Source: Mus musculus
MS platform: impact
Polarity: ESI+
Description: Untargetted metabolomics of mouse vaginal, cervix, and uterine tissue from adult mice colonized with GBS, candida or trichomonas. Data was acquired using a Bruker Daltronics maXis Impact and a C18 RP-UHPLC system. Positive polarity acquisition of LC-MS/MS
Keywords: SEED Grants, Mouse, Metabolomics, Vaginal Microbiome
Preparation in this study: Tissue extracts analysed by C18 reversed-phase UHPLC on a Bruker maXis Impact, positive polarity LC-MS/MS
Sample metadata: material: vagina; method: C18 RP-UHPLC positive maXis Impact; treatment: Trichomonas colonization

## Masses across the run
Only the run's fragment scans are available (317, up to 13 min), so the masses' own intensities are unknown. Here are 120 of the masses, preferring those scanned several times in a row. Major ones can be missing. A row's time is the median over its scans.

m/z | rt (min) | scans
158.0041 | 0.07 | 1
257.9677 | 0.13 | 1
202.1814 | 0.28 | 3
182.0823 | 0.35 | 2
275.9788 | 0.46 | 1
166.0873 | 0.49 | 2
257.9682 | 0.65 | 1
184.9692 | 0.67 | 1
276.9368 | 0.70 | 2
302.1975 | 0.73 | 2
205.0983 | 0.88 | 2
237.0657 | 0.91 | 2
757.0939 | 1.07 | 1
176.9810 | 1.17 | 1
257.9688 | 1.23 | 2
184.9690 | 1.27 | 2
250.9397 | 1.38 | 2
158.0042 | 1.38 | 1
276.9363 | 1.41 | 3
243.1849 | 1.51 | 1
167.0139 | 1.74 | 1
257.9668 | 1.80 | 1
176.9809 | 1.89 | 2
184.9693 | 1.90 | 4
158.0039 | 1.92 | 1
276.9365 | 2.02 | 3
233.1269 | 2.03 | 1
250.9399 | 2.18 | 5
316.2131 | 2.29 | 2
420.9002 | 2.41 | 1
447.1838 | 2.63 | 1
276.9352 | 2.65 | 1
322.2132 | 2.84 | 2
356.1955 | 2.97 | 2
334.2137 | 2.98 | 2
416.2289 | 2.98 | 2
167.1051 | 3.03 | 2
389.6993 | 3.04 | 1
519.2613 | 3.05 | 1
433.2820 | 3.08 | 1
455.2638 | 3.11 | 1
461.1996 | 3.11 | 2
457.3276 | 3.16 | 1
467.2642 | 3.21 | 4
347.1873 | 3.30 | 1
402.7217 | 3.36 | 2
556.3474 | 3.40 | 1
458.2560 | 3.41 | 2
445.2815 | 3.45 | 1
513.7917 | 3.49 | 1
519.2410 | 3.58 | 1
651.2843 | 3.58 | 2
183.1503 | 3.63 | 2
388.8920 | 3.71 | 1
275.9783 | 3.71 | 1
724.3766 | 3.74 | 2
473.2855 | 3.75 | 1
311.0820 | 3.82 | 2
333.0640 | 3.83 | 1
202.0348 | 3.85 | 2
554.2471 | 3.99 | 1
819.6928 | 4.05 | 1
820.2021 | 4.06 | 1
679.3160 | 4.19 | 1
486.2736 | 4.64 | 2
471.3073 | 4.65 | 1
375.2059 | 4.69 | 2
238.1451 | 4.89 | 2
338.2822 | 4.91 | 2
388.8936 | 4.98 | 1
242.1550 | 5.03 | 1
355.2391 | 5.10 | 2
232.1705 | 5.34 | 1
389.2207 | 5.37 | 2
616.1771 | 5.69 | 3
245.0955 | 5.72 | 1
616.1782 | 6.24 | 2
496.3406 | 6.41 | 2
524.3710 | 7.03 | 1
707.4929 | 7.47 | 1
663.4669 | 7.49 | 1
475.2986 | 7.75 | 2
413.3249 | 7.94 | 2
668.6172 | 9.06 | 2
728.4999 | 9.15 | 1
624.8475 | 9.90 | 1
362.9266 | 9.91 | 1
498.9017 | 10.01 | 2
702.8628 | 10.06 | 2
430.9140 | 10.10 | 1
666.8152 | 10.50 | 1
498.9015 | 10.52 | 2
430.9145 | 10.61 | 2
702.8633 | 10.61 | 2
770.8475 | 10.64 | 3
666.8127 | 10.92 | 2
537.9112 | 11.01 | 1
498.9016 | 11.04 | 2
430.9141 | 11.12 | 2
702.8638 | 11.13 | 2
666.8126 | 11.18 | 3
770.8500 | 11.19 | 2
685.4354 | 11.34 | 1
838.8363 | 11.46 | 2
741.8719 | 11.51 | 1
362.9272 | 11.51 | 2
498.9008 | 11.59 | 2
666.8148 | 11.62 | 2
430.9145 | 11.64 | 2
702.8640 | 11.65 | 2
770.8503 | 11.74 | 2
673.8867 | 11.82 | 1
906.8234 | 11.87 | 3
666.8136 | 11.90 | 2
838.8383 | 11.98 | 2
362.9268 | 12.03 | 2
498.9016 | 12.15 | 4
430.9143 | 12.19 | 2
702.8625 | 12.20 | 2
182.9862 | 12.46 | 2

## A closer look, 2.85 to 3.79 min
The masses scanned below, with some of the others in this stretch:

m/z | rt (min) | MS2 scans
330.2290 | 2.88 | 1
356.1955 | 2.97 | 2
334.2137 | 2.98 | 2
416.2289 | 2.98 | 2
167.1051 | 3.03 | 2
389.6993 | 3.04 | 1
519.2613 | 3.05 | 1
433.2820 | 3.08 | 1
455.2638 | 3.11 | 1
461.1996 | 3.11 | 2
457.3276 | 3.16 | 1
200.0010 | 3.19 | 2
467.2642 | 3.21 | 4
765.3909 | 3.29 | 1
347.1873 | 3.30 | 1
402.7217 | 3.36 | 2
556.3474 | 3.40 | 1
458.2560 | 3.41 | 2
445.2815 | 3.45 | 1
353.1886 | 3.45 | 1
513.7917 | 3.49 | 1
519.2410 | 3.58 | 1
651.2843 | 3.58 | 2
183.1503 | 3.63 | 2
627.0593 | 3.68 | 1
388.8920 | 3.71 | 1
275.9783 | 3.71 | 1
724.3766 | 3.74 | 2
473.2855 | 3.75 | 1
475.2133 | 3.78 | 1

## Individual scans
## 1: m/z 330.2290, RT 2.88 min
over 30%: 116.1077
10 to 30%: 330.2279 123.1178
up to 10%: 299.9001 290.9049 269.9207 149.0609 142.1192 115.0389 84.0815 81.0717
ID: Likely formula C17H31NO5 ([M+H]+, ion C17H32NO5+). Class: Fatty Acyls.
Peak assignments: m/z 84.0815 C5H10N+; m/z 115.0389 C5H7O3+; m/z 116.1077 C6H14NO+; m/z 123.1178 C9H15+; m/z 149.0609 C9H9O2+; m/z 330.2279 precursor
Structure candidates for C17H31NO5 [M+H]+, most likely first: COCCN1C(C)(C)CC(OC(=O)CCCC(=O)O)CC1(C)C (in silico) (0.09); COCCN1C(C)(C)CC(OC(=O)CCC(=O)OC)CC1(C)C (in silico) (0.06); other (0.85)

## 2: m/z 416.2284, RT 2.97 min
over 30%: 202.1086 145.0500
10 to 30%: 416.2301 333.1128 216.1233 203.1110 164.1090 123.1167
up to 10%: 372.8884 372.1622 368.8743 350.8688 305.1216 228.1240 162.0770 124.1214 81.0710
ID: Likely formula C20H33NO8 ([M+H]+, ion C20H34NO8+).
Peak assignments: m/z 123.1167 C9H15+; m/z 145.0500 C6H9O4+; m/z 164.1090 C10H14NO+; m/z 202.1086 C9H16NO4+; m/z 216.1233 C10H18NO4+; m/z 228.1240 C11H18NO4+; m/z 416.2301 precursor
Structure candidates for C20H33NO8 [M+H]+, most likely first: COC(=O)CCC(=O)OC1CC(C)(C)N(CCOC(=O)CCC(=O)O)C(C)(C)C1 (in silico) (0.21); other (0.79)

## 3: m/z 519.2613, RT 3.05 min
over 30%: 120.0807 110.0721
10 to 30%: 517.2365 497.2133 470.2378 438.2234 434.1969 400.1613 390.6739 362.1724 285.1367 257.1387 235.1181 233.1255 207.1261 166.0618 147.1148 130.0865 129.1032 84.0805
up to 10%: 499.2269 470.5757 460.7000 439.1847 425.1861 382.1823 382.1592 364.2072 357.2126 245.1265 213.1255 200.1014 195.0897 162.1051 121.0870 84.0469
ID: Fragments with one fitting formula: 120.0807 C8H10N+, 84.0805 C5H10N+.

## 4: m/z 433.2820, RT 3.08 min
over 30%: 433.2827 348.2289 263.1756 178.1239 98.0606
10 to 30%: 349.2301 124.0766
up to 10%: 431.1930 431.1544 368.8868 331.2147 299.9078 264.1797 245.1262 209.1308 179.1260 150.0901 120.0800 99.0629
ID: Tentatively O=C1CCCN1CCC(CC(CCN1CCCC1=O)N1CCCC1=O)N1CCCC1=O (C23H36N4O4, [M+H]+).
Peak assignments: m/z 98.0606 C5H8NO+; m/z 124.0766 C7H10NO+; m/z 178.1239 C11H16NO+; m/z 209.1308 C11H17N2O2+; m/z 245.1262 C9H17N4O4+; m/z 263.1756 C15H23N2O2+; m/z 331.2147 C18H27N4O2+; m/z 348.2289 C19H30N3O3+ loss of C4H7NO; m/z 433.2827 precursor
Structure candidates for C23H36N4O4 [M+H]+, most likely first: O=C1CCCN1CCC(CC(CCN1CCCC1=O)N1CCCC1=O)N1CCCC1=O (0.68); other (0.32)

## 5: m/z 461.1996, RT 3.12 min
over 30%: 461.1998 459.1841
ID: Candidate ion formulas, none certain: C25H33O6S+ 0.24.

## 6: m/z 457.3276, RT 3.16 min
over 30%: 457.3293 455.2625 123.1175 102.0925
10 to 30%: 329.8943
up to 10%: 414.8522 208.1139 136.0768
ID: [M+H]+ of C24H44N2O6; a weak lead is bis[1-(2-hydroxyethyl)-2,2,6,6-tetramethylpiperidin-4-yl], CC1(C)CC(OC(=O)C(=O)OC2CC(C)(C)N(CCO)C(C)(C)C2)CC(C)(C)N1CCO or something close to it.
Peak assignments: m/z 102.0925 C5H12NO+; m/z 123.1175 C9H15+; m/z 136.0768 C8H10NO+; m/z 208.1139 C15H14N+; m/z 457.3293 precursor
Structure candidates for C24H44N2O6 [M+H]+, most likely first: bis[1-(2-hydroxyethyl)-2,2,6,6-tetramethylpiperidin-4-yl], CC1(C)CC(OC(=O)C(=O)OC2CC(C)(C)N(CCO)C(C)(C)C2)CC(C)(C)N1CCO (0.42); CC1(C)CC(C(=O)OOC(=O)C2CC(C)(C)N(CCO)C(C)(C)C2)CC(C)(C)N1CCO (0.07); other (0.51)

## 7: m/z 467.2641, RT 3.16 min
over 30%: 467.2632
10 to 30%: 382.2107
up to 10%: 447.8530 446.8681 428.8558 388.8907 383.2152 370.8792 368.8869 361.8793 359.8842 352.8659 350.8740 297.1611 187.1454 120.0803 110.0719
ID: Ion formula probably C24H36N4NaO4+.
Peak assignments: m/z 110.0719 C5H8N3+; m/z 382.2107 C20H29N3NaO3+ loss of C4H7NO; m/z 467.2632 precursor
Structure candidates for C24H36N4O4 [M+Na]+, most likely first: CCCNC(=O)N(C)CC1Oc2ncc(C3=CCCC3)cc2C(=O)N(C(C)CO)CC1C (0.10); CC(C)NC(=O)N1CCC(CC(=O)O)C(CCN2CC3CC(C2)c2cccc(=O)n2C3)C1 (0.04); CC(C)NC(=O)N(C)CC1Oc2ccc(NC(=O)C3CC3)cc2C(=O)N(C(C)C)CC1C (in silico) (0.03); other (0.83)

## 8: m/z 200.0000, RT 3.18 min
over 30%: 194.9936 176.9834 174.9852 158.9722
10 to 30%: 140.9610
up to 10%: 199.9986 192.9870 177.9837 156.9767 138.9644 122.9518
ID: Reads as inorganic or metal-containing ion.

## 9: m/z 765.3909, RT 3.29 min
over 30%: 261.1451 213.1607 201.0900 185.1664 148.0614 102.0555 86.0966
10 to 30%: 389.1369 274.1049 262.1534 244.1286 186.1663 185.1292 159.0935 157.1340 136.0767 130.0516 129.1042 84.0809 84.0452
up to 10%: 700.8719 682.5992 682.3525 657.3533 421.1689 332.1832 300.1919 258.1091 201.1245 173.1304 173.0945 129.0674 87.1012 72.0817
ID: Fragments with one fitting formula: 102.0555 C4H8NO2+, 86.0966 C5H12N+, 84.0809 C5H10N+, 84.0452 C4H6NO+, 72.0817 C4H10N+.

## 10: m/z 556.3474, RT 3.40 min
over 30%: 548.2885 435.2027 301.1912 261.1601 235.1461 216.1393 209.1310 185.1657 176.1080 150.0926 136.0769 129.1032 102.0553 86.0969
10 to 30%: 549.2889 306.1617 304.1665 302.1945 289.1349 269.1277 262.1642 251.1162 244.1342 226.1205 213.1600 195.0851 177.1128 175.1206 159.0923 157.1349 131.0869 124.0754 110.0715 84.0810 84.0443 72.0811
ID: Fragments with one fitting formula: 159.0923 C10H11N2+, 157.1349 C8H17N2O+, 150.0926 C9H12NO+, 136.0769 C8H10NO+, 131.0869 C10H11+, 102.0553 C4H8NO2+, 86.0969 C5H12N+, 84.0810 C5H10N+, 84.0443 C4H6NO+, 72.0811 C4H10N+.

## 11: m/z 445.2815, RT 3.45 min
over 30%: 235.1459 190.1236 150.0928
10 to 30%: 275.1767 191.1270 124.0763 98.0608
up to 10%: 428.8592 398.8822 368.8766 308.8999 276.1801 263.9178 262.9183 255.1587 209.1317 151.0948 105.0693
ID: Fragments with one fitting formula: 150.0928 C9H12NO+. Candidate ion formulas, none certain: C24H37N4O4+ 0.09.

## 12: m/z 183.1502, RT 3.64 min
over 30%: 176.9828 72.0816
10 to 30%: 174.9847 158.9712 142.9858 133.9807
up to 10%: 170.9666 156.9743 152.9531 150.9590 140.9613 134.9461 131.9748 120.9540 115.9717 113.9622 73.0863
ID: Ion formula probably C10H19N2O+. Much of the strong signal is not assigned to this ion.

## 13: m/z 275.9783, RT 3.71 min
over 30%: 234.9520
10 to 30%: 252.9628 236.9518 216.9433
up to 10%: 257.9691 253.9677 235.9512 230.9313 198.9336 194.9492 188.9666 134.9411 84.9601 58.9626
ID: Reads as inorganic or metal-containing ion.

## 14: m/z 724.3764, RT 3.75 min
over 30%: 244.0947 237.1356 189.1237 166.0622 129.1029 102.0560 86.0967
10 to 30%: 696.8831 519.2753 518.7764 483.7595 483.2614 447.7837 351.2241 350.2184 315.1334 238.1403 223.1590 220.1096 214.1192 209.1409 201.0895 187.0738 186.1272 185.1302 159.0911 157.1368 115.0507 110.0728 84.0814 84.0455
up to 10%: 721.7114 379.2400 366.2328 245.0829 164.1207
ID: Fragments with one fitting formula: 102.0560 C4H8NO2+, 86.0967 C5H12N+, 84.0814 C5H10N+, 84.0455 C4H6NO+.

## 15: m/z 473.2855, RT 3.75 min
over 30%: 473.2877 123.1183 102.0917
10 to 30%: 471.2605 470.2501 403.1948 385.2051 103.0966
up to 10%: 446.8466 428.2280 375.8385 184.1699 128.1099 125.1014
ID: Fragments with one fitting formula: 123.1183 C9H15+. Candidate ion formulas, none certain: C23H41N2O8+ 0.11.

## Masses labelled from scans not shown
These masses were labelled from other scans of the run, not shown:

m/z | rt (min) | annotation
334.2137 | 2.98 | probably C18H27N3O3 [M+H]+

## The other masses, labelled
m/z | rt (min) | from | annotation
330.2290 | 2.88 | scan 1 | probably C17H31NO5 [M+H]+
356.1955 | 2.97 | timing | probably [M+Na]+ of the molecule that gives 334.2137 (C18H27N3O3)
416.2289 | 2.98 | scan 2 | probably C20H33NO8 [M+H]+
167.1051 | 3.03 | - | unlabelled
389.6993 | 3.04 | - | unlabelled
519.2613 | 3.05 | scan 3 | unlabelled
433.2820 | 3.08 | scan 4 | tentatively O=C1CCCN1CCC(CC(CCN1CCCC1=O)N1CCCC1=O)N1CCCC1=O, C23H36N4O4 [M+H]+, usually a lab contaminant
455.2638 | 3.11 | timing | probably [M+Na]+ of the molecule that gives 433.2820 (C23H36N4O4), usually a lab contaminant
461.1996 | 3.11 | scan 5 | unlabelled
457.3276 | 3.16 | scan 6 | tentatively bis[1-(2-hydroxyethyl)-2,2,6,6-tetramethylpiperidin-4-yl] or an isomer, C24H44N2O6 [M+H]+
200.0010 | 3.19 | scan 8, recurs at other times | probably an inorganic or metal-containing ion (perhaps background, or a peak's tail)
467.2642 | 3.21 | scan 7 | tentatively C24H36N4NaO4+
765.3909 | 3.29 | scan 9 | unlabelled
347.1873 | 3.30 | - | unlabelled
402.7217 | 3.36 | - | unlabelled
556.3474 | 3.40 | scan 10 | unlabelled
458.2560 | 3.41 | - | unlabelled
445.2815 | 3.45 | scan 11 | unlabelled
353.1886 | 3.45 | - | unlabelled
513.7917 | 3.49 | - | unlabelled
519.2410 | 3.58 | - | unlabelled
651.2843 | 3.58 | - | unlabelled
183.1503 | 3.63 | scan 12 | tentatively C10H19N2O+ (the spectrum may be mixed)
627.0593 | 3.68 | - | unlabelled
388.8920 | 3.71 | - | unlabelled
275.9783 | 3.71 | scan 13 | probably an inorganic or metal-containing ion
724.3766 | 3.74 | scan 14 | unlabelled
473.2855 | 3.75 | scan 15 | unlabelled
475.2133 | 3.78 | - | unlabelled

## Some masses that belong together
- At 2.98 min, 2 masses probably come from one molecule, C18H27N3O3: 334.2137 [M+H]+ and 356.1955 [M+Na]+.
- At 3.08 min, 2 masses probably come from one molecule, tentatively O=C1CCCN1CCC(CC(CCN1CCCC1=O)N1CCCC1=O)N1CCCC1=O (C23H36N4O4), usually a lab contaminant: 433.2820 [M+H]+ and 455.2638 [M+Na]+.